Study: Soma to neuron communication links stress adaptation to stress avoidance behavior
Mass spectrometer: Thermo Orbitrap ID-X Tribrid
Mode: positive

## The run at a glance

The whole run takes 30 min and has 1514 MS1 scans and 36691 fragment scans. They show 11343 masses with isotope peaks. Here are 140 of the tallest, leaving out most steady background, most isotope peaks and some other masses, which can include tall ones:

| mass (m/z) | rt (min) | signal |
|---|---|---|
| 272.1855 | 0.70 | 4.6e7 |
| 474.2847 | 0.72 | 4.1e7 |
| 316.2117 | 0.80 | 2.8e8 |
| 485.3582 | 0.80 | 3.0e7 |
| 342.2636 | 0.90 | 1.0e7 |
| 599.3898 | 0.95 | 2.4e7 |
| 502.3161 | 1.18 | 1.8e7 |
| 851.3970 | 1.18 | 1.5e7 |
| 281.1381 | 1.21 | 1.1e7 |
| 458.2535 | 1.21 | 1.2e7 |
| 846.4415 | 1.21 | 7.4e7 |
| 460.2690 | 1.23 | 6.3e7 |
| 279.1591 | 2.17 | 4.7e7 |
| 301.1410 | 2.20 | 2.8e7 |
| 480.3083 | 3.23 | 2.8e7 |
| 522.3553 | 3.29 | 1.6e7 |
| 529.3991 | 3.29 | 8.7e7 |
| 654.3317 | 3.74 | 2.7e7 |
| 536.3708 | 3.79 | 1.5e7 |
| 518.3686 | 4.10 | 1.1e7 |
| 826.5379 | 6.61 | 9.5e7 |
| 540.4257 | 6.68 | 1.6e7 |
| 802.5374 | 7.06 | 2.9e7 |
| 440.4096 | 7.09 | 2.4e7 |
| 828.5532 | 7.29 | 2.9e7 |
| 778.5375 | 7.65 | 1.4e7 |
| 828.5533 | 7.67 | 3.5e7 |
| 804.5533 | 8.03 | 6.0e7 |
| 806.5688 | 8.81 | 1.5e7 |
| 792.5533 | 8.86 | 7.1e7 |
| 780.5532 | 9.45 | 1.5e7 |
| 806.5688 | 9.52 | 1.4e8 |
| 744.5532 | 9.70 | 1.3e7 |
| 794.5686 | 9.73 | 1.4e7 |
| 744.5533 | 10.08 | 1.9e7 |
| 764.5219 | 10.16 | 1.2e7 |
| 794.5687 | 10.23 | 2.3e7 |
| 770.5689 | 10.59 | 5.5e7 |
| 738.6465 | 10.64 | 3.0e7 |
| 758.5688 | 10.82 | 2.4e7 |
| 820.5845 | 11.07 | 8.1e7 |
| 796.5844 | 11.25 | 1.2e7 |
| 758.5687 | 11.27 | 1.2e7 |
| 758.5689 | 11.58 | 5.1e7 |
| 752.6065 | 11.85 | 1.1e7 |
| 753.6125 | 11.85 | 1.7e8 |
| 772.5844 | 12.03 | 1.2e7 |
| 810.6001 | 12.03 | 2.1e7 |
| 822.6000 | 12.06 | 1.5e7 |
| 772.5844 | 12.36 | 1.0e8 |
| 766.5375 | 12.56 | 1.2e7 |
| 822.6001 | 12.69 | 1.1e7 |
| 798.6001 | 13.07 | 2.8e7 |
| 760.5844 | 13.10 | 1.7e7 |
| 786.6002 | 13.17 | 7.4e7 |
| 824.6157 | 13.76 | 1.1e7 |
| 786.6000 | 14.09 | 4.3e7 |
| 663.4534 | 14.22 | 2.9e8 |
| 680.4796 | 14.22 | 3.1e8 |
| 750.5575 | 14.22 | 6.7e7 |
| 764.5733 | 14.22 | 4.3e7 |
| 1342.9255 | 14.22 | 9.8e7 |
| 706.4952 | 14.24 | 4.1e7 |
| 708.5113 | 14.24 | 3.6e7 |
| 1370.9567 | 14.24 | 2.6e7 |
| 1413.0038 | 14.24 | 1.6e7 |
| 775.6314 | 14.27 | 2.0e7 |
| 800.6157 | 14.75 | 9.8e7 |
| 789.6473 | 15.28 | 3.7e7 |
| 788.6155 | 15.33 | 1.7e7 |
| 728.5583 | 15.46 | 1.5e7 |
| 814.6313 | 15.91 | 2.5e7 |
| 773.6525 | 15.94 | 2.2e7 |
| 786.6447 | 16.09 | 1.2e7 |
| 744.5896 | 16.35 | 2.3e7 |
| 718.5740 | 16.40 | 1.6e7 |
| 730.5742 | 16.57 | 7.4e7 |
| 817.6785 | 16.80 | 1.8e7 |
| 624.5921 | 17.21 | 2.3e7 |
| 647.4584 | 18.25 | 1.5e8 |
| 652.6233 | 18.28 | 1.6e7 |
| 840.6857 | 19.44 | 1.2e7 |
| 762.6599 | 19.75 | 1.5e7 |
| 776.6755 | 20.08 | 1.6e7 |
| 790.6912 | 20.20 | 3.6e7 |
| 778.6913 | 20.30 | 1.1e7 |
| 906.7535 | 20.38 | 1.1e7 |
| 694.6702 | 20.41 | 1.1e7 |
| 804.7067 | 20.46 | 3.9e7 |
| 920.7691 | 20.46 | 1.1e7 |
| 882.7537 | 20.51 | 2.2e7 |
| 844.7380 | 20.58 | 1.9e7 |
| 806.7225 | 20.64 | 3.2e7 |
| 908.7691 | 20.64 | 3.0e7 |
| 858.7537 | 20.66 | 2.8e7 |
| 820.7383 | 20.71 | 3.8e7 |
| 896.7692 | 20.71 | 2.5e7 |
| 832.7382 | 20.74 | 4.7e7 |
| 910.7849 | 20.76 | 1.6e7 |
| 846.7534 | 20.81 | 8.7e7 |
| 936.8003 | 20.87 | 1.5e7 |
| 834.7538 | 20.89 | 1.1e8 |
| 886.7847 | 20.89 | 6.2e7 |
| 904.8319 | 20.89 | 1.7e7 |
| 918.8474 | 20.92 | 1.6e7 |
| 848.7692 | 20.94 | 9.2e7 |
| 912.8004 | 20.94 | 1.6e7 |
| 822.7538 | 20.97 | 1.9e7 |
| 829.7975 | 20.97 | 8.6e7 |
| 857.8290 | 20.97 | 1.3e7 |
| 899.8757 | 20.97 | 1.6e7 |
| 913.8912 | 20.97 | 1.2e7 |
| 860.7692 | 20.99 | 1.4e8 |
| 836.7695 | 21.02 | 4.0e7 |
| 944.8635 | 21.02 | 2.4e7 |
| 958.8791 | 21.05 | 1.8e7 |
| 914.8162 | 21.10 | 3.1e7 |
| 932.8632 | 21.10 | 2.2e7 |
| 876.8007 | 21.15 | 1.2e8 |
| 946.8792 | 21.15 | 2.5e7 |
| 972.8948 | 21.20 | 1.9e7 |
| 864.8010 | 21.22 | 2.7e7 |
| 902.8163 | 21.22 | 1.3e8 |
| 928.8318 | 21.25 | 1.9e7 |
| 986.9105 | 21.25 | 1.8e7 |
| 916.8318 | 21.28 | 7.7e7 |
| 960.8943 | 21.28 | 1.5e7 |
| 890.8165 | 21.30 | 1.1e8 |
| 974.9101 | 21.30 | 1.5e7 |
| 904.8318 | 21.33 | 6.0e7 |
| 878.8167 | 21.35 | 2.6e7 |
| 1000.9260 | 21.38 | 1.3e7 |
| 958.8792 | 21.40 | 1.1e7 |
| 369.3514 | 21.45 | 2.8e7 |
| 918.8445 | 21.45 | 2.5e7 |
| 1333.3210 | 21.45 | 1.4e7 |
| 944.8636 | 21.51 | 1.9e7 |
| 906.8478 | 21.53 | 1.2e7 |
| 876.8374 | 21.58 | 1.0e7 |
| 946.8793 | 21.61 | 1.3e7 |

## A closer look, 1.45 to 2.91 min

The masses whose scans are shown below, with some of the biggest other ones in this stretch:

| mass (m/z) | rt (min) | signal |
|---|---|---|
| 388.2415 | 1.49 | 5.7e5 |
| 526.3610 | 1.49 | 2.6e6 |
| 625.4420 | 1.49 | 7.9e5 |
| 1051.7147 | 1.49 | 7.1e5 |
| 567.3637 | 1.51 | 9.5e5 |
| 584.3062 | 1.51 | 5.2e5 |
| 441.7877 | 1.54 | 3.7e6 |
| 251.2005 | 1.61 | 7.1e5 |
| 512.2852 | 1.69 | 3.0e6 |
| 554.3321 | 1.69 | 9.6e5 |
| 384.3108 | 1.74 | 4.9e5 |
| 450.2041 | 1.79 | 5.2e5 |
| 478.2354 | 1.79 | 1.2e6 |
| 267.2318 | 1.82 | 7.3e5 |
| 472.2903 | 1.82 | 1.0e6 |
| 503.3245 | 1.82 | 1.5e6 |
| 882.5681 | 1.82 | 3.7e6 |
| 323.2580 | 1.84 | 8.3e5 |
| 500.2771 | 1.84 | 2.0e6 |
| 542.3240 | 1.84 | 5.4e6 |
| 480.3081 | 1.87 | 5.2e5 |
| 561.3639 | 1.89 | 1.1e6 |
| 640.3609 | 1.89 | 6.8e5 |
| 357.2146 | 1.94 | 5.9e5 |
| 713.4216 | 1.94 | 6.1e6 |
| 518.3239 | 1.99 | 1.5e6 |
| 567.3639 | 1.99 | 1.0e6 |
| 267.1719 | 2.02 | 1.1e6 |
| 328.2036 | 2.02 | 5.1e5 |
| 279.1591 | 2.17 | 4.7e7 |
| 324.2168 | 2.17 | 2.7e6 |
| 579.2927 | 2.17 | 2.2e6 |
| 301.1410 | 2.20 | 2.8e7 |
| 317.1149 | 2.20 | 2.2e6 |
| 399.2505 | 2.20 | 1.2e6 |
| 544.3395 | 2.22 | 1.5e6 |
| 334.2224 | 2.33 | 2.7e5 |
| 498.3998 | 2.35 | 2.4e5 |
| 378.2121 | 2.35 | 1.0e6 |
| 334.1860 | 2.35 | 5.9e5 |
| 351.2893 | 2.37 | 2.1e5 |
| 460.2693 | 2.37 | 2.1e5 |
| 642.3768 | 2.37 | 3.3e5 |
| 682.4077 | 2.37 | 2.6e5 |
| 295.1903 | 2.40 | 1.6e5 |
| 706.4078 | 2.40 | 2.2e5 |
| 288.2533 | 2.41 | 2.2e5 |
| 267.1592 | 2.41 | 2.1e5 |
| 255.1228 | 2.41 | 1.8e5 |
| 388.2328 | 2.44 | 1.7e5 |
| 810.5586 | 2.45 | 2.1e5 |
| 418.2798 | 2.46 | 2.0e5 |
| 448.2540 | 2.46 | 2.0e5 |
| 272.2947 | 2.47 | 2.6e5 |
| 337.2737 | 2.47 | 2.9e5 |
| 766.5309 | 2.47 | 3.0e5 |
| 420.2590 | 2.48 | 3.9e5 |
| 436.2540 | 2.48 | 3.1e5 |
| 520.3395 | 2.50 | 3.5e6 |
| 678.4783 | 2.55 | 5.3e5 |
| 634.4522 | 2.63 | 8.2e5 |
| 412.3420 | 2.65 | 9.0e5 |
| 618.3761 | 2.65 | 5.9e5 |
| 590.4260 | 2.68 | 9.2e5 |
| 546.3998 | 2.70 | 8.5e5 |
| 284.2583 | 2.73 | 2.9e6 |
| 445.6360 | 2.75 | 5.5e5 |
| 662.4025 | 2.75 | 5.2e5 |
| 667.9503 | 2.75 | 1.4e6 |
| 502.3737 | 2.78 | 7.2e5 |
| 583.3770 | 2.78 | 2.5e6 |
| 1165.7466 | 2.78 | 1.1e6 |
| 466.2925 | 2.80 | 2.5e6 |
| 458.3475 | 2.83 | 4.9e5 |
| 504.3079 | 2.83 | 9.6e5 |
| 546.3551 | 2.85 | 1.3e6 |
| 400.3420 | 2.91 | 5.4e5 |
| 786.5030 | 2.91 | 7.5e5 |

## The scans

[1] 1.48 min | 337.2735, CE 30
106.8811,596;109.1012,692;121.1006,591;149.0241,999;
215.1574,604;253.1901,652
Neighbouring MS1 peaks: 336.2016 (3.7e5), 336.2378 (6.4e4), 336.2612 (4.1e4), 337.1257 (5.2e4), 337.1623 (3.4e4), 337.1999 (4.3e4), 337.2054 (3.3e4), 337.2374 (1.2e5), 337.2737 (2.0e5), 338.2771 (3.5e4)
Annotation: Ion formula probably C21H37O3+. This scan alone may not settle the call. The spectrum may be mixed.

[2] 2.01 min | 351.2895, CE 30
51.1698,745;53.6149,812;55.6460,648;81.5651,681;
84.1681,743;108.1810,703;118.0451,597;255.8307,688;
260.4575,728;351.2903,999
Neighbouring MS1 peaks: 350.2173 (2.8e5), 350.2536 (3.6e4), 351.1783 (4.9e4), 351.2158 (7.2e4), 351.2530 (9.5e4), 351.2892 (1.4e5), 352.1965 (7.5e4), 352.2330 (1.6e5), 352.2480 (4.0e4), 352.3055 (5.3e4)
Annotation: Ion formula probably C22H39O3+. This scan alone may not settle the call. Much of the strong signal is not assigned to this ion. The spectrum may be mixed.

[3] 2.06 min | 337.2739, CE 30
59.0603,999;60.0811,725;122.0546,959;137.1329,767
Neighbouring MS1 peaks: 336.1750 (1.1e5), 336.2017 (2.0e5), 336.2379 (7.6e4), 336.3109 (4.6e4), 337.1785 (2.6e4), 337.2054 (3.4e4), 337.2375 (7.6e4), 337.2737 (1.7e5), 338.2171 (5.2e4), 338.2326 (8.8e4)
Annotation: The ion is C21H37O3+. This scan alone may not settle the call. Much of the strong signal is not assigned to this ion. The spectrum may be mixed.

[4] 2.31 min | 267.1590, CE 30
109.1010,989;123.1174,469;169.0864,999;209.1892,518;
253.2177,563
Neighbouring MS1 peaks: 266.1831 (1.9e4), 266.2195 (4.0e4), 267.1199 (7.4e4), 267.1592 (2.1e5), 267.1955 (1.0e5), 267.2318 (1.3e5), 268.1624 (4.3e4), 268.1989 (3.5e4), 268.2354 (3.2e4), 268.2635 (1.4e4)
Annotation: The ion is C15H23O4+.
Peaks:
  109.1010 C8H13+
  123.1174 C9H15+
  169.0864 C9H13O3+ loss of C6H10O

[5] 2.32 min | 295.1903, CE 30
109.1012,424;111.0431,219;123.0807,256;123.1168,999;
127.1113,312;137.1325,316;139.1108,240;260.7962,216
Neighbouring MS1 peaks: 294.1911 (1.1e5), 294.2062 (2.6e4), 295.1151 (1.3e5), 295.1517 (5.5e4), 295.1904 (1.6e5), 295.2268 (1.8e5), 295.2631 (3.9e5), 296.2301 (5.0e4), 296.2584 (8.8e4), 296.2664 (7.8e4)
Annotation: The ion is C17H27O4+.
Peaks:
  109.1012 C8H13+
  111.0431 C6H7O2+
  123.0807 C8H11O+
  123.1168 C9H15+
  127.1113 C8H15O+
  137.1325 C10H17+
  139.1108 C9H15O+

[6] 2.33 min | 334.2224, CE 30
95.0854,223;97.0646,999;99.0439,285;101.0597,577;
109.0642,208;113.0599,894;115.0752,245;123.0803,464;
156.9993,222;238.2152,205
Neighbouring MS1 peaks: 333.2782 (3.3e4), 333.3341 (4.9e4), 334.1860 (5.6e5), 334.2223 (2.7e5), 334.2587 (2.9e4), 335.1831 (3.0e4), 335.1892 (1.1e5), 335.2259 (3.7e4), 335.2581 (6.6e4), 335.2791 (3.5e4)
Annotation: The ion is C16H32NO6+.
Peaks:
  95.0854 C7H11+
  97.0646 C6H9O+
  99.0439 C5H7O2+
  101.0597 C5H9O2+
  109.0642 C7H9O+
  113.0599 C6H9O2+
  115.0752 C6H11O2+
  123.0803 C8H11O+
  238.2152 C15H28NO+ loss of CH4O5

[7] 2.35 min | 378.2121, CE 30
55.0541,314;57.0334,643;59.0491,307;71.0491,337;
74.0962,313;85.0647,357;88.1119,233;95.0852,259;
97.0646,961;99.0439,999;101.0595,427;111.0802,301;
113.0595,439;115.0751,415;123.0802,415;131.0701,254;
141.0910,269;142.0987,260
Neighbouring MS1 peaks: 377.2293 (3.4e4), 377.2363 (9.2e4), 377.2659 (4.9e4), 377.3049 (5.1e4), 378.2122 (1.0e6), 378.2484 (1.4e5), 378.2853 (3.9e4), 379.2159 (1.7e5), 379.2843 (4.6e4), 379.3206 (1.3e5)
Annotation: The ion is C17H32NO8+.
Peaks:
  55.0541 C4H7+
  57.0334 C3H5O+
  59.0491 C3H7O+
  71.0491 C4H7O+
  85.0647 C5H9O+
  95.0852 C7H11+
  97.0646 C6H9O+
  99.0439 C5H7O2+
  101.0595 C5H9O2+
  111.0802 C7H11O+
  113.0595 C6H9O2+
  115.0751 C6H11O2+
  123.0802 C8H11O+
  131.0701 C6H11O3+
  141.0910 C8H13O2+

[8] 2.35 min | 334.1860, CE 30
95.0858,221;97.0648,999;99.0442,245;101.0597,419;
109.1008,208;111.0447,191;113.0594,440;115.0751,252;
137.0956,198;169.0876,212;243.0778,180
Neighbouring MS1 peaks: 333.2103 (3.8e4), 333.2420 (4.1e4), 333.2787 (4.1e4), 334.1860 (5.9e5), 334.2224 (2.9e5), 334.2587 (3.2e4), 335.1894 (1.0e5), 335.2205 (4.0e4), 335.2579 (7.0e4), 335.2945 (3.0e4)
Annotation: The ion is C15H28NO7+.
Peaks:
  95.0858 C7H11+
  97.0648 C6H9O+
  99.0442 C5H7O2+
  101.0597 C5H9O2+
  109.1008 C8H13+
  111.0447 C6H7O2+
  113.0594 C6H9O2+
  115.0751 C6H11O2+
  137.0956 C9H13O+
  169.0876 C12H11N+•

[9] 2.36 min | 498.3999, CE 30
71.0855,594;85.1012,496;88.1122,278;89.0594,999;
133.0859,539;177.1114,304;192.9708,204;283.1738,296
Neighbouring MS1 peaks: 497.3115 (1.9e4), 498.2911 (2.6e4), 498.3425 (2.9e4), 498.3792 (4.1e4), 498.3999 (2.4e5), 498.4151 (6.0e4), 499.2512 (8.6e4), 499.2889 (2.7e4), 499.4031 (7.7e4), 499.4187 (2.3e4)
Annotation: The ion is C25H56NO8+. Likely class: Organooxygen compounds.
Peaks:
  71.0855 C5H11+
  85.1012 C6H13+
  89.0594 C4H9O2+
  133.0859 C6H13O3+
  177.1114 C8H17O4+
  283.1738 C12H27O7+

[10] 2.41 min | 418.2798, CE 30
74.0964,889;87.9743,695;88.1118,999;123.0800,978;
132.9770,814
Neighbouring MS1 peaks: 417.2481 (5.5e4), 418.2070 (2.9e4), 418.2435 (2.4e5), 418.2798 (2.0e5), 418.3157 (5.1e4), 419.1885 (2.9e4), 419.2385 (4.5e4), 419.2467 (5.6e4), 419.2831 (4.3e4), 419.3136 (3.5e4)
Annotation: Ion formula probably C21H40NO7+. The spectrum may be mixed.
Peaks:
  74.0964 C4H12N+
  88.1118 C5H14N+
  123.0800 C8H11O+
  132.9770 C3HO6+

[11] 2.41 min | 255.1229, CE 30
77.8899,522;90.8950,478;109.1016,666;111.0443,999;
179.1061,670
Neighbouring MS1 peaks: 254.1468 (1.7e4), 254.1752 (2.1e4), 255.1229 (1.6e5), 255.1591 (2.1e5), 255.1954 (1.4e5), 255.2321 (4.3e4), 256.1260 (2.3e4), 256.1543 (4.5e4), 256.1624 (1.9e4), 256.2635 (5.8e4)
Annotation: Ion formula probably C13H19O5+. This scan alone may not settle the call. The spectrum may be mixed.
Peaks:
  109.1016 C8H13+
  111.0443 C6H7O2+
  179.1061 C11H15O2+ loss of C2H4O3

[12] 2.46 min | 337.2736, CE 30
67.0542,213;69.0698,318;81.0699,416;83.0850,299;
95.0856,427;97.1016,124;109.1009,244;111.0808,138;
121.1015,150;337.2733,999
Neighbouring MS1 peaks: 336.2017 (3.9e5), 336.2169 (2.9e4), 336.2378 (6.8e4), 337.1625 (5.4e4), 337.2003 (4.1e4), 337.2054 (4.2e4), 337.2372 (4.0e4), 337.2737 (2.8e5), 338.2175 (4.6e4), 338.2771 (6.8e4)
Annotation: The ion is C21H37O3+. May be an in-source fragment.
Peaks:
  67.0542 C5H7+
  69.0698 C5H9+
  81.0699 C6H9+
  83.0850 C6H11+
  95.0856 C7H11+
  97.1016 C7H13+
  109.1009 C8H13+
  111.0808 C7H11O+
  121.1015 C9H13+
  337.2733 C21H37O3+ precursor

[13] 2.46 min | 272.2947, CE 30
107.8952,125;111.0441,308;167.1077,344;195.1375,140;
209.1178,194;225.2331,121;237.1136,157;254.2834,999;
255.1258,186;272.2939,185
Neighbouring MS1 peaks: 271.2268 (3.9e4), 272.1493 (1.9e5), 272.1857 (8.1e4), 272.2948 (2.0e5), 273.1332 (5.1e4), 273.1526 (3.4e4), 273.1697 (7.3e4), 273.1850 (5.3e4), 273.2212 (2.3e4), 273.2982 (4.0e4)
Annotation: Likely formula C17H37NO ([M+H]+, ion C17H38NO+). Much of the strong signal is not assigned to this ion. The spectrum may be mixed.

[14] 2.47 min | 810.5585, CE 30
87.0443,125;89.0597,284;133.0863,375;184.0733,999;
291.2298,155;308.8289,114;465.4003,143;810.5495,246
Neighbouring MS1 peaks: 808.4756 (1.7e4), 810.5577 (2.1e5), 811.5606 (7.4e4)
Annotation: Fragments with one fitting formula: 89.0597 C4H9O2+, 87.0443 C4H7O2+. Commonly read as 89.0597 (polyethylene glycol unit), though other structures fit.

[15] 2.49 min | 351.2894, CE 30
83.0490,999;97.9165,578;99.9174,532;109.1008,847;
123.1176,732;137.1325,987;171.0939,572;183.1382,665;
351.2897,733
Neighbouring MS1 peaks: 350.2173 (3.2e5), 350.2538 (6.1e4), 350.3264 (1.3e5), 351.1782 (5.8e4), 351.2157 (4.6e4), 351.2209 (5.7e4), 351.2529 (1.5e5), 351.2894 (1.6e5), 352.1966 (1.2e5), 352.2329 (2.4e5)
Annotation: The ion is C22H39O3+. This scan alone may not settle the call. The spectrum may be mixed.
Peaks:
  83.0490 C5H7O+
  109.1008 C8H13+
  123.1176 C9H15+
  137.1325 C10H17+
  183.1382 C11H19O2+
  351.2897 C22H39O3+ precursor
Chance of each structure for C22H38O3 [M+H]+:
  13-(3,4-dimethyl-5-propylfuran-2-yl)-tridecanoic acid, CCCc1oc(CCCCCCCCCCCCC(=O)O)c(C)c1C, p=0.24
  3,4-Dimethyl-5-pentyl-2-furanundecanoic acid, CCCCCc1oc(CCCCCCCCCCC(=O)O)c(C)c1C, p=0.04
  ethyl 9-(3,4-dimethyl-5-pentylfuran-2-yl)nonanoate, CCCCCc1oc(CCCCCCCCC(=O)OCC)c(C)c1C, p=0.03
  ethyl 11-(3,4-dimethyl-5-propylfuran-2-yl)undecanoate, CCCc1oc(CCCCCCCCCCC(=O)OCC)c(C)c1C, p=0.03
  none of these, p=0.66

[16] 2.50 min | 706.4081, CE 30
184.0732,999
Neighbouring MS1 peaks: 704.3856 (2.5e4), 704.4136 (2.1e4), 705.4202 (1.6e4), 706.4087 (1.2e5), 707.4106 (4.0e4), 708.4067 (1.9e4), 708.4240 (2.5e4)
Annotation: Ranked ion formulas (unconfirmed): C38H61NO9P+ 0.38.

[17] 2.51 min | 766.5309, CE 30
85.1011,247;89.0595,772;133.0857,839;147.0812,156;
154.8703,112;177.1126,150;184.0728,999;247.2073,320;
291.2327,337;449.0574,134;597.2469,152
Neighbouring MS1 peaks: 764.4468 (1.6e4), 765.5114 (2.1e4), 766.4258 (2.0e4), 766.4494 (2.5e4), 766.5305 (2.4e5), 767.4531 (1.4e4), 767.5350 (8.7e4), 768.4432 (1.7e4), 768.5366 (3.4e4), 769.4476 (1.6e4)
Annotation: Fragments with one fitting formula: 133.0857 C6H13O3+, 89.0595 C4H9O2+, 85.1011 C6H13+. Commonly read as 133.0857 (polyethylene glycol unit), 89.0595 (polyethylene glycol unit), though other structures fit.

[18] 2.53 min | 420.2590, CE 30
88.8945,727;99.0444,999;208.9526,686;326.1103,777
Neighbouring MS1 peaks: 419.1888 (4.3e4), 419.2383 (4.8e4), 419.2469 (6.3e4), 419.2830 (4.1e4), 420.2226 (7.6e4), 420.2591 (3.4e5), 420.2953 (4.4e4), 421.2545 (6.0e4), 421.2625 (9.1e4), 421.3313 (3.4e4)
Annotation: Ion formula probably C20H38NO8+. This scan alone may not settle the call. Much of the strong signal is not assigned to this ion.

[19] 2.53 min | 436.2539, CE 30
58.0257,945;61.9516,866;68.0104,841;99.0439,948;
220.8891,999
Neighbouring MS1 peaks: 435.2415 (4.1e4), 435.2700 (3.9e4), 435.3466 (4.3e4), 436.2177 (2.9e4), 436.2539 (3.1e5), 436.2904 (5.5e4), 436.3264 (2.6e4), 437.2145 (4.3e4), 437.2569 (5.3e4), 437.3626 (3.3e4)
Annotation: Ion formula probably C20H38NO9+. Another ion of the same compound would help confirm this. Much of the strong signal is not assigned to this ion.

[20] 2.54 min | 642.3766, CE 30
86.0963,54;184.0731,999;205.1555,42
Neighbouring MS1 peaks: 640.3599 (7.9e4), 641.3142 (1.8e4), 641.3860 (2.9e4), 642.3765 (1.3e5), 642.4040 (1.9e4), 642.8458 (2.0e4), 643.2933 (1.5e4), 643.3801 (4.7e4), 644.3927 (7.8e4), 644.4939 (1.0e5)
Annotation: Ion formula probably C33H57NO9P+. This scan alone may not settle the call.
Peaks:
  86.0963 C5H12N+
  184.0731 C5H15NO4P+

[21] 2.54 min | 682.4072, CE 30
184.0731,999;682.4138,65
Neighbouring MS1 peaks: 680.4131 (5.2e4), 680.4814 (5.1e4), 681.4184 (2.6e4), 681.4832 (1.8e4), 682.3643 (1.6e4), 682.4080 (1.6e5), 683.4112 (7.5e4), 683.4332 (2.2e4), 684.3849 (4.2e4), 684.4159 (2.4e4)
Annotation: Tentatively the lipid PS 30:4 (C36H62NO10P, [M+H-H2O]+). This scan alone may not settle the call.
Peaks:
  184.0731 C5H15NO4P+
  682.4138 C36H61NO9P+ precursor

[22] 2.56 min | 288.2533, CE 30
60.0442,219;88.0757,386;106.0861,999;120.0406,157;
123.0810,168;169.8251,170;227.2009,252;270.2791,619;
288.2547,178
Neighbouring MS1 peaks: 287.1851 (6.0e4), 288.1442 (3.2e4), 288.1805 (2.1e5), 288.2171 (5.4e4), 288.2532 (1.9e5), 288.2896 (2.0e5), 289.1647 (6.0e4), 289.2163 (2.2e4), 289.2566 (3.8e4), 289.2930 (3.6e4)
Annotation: Likely Lauryl diethanolamide, CCCCCCCCCCCC(=O)N(CCO)CCO or a close isomer (C16H33NO3, [M+H]+). Likely class: Fatty Acyls. The spectrum may be mixed.
Peaks:
  60.0442 C2H6NO+
  88.0757 C4H10NO+
  106.0861 C4H12NO2+
  123.0810 C8H11O+
  227.2009 C14H27O2+ loss of C2H7NO
  288.2547 C16H34NO3+ precursor

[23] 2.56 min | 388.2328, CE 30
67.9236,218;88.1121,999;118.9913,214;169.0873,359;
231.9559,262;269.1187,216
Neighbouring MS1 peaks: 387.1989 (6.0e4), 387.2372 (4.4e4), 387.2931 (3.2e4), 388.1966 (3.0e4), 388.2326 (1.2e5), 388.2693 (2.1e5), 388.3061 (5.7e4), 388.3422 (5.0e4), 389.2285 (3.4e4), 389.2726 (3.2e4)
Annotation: Ion formula probably C19H34NO7+. Another ion of the same compound would help confirm this. The spectrum may be mixed.

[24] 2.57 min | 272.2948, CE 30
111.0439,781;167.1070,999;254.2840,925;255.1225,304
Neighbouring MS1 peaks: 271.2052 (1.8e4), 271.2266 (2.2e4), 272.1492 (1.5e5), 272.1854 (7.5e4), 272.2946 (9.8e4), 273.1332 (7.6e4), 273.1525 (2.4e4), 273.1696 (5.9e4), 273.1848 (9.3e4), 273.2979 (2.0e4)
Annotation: Likely formula C17H37NO ([M+H]+, ion C17H38NO+). Much of the strong signal is not assigned to this ion. The spectrum may be mixed.

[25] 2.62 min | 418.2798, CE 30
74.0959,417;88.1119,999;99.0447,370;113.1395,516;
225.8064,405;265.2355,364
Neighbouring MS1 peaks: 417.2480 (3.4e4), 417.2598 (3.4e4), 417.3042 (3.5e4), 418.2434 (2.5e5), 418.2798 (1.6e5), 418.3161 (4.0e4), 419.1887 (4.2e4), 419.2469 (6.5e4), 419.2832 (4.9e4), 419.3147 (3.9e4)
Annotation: The ion is C21H40NO7+. This scan alone may not settle the call. The spectrum may be mixed.
Peaks:
  74.0959 C4H12N+
  88.1119 C5H14N+
  99.0447 C5H7O2+

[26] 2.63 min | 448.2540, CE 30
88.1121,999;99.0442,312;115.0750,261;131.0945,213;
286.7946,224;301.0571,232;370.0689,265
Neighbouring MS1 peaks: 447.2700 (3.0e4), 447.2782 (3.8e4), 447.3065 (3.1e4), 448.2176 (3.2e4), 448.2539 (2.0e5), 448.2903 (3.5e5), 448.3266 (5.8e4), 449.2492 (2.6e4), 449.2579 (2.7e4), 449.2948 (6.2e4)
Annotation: Fragments with one fitting formula: 115.0750 C6H11O2+, 99.0442 C5H7O2+, 88.1121 C5H14N+. The spectrum may be mixed.

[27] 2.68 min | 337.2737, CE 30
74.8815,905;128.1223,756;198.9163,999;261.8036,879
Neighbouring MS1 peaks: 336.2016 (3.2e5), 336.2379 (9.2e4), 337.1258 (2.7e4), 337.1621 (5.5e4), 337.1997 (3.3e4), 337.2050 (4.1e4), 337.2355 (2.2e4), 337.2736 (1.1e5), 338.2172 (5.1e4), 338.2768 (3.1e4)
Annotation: Ion formula probably C21H37O3+. This scan alone may not settle the call. Much of the strong signal is not assigned to this ion. The spectrum may be mixed.

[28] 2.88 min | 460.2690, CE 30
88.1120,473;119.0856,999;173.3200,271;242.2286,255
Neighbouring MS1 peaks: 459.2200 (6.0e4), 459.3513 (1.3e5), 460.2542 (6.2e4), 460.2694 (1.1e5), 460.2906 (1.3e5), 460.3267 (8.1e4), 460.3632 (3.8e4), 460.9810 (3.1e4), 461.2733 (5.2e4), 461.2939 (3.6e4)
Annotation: Ion formula probably C26H38NO6+. This scan alone may not settle the call. The spectrum may be mixed.
Peaks:
  88.1120 C5H14N+
  119.0856 C9H11+

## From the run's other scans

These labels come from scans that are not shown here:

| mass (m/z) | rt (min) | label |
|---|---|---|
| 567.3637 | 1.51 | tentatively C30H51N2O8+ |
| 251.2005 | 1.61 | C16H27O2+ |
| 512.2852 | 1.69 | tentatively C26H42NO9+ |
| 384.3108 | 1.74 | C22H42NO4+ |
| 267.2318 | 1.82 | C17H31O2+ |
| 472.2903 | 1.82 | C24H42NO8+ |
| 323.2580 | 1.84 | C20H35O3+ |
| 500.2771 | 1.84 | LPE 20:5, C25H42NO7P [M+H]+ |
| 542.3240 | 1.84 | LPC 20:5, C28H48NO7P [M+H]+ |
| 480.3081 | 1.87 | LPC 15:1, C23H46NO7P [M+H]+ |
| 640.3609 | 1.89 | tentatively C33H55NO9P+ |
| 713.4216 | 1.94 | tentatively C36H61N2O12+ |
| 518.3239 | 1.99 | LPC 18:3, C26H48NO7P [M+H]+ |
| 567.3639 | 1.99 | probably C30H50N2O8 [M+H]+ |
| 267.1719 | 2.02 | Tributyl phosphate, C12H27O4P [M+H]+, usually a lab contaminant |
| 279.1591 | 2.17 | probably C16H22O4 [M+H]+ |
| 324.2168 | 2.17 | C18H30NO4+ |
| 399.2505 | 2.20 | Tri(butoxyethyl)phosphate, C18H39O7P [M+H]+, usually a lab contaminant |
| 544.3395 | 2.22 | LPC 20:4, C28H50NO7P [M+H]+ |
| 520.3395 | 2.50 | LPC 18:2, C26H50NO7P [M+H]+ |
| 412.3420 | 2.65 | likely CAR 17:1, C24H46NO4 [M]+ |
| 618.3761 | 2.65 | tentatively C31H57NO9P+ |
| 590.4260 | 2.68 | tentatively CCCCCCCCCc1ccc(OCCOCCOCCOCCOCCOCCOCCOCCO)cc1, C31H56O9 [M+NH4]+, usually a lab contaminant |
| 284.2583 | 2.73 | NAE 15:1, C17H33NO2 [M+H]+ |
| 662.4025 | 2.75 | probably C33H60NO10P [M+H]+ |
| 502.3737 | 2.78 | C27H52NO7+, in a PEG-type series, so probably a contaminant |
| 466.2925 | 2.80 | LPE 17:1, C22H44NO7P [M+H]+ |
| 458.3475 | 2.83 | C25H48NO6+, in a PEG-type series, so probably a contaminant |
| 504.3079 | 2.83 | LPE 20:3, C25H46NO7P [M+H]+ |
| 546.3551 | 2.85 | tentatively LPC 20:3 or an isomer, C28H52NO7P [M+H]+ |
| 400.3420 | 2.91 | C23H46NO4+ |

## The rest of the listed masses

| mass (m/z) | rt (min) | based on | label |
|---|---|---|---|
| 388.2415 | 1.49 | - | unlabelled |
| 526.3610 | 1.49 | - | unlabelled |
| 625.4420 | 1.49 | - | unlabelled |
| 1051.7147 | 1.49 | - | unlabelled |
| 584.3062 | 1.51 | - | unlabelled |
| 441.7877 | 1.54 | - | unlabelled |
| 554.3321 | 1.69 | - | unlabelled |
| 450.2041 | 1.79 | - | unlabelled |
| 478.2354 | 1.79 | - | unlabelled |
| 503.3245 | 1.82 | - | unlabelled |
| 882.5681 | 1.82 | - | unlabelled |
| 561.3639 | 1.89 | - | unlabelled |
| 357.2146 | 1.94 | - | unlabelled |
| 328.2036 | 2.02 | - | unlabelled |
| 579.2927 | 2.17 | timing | probably [2M+Na]+ of the molecule that gives 279.1591 (C16H22O4) |
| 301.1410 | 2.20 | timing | probably [M+Na]+ of the molecule that gives 279.1591 (C16H22O4) |
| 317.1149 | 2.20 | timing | probably [M+K]+ of the molecule that gives 279.1591 (C16H22O4) |
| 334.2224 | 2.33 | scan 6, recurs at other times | C16H32NO6+ (perhaps background, or a peak's tail) |
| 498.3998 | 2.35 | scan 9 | C25H56NO8+ |
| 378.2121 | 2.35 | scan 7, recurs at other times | C17H32NO8+ (perhaps background, or a peak's tail) |
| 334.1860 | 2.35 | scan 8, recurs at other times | C15H28NO7+ (perhaps background, or a peak's tail) |
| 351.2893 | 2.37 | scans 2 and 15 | tentatively C22H39O3+ (the spectrum may be mixed) |
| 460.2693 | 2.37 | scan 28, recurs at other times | tentatively C26H38NO6+ (the spectrum may be mixed) (perhaps background, or a peak's tail) |
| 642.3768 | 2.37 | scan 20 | tentatively C33H57NO9P+ |
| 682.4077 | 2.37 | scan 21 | tentatively PS 30:4, C36H62NO10P [M+H-H2O]+ |
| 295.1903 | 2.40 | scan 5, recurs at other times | C17H27O4+ (perhaps background, or a peak's tail) |
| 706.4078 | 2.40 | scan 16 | unlabelled |
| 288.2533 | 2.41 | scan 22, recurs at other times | likely Lauryl diethanolamide or an isomer, C16H33NO3 [M+H]+ (the spectrum may be mixed), usually a lab contaminant (perhaps background, or a peak's tail) |
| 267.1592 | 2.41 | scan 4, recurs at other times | C15H23O4+ (perhaps background, or a peak's tail) |
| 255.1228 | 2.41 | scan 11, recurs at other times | tentatively C13H19O5+ (the spectrum may be mixed) (perhaps background, or a peak's tail) |
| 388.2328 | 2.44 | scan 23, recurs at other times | tentatively C19H34NO7+ (the spectrum may be mixed) (perhaps background, or a peak's tail) |
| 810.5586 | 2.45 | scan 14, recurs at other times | unlabelled (perhaps background, or a peak's tail) |
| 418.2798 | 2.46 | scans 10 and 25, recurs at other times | tentatively C21H40NO7+ (the spectrum may be mixed) (perhaps background, or a peak's tail) |
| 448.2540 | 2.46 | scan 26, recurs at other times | unlabelled (perhaps background, or a peak's tail) |
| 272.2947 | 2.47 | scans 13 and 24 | probably C17H37NO [M+H]+ (the spectrum may be mixed) |
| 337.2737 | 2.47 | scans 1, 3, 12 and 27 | tentatively C21H37O3+ (the spectrum may be mixed) |
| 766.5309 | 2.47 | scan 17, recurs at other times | unlabelled (perhaps background, or a peak's tail) |
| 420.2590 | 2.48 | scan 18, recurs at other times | tentatively C20H38NO8+ (the spectrum may be mixed) (perhaps background, or a peak's tail) |
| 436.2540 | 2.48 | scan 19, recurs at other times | tentatively C20H38NO9+ (the spectrum may be mixed) (perhaps background, or a peak's tail) |
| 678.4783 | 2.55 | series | probably an ethoxylated polymer, one of a series 44.026 Da apart in neutral mass |
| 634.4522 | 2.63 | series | probably an ethoxylated polymer, one of a series 44.026 Da apart in neutral mass |
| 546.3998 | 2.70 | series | probably an ethoxylated polymer, one of a series 44.026 Da apart in neutral mass |
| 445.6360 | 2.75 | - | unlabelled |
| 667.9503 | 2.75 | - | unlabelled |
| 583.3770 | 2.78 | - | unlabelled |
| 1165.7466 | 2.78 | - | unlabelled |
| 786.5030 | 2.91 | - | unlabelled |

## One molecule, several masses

- At 2.17 min, 4 masses probably come from one molecule, C16H22O4: 279.1591 [M+H]+, 301.1410 [M+Na]+, 317.1149 [M+K]+ and 579.2927 [2M+Na]+.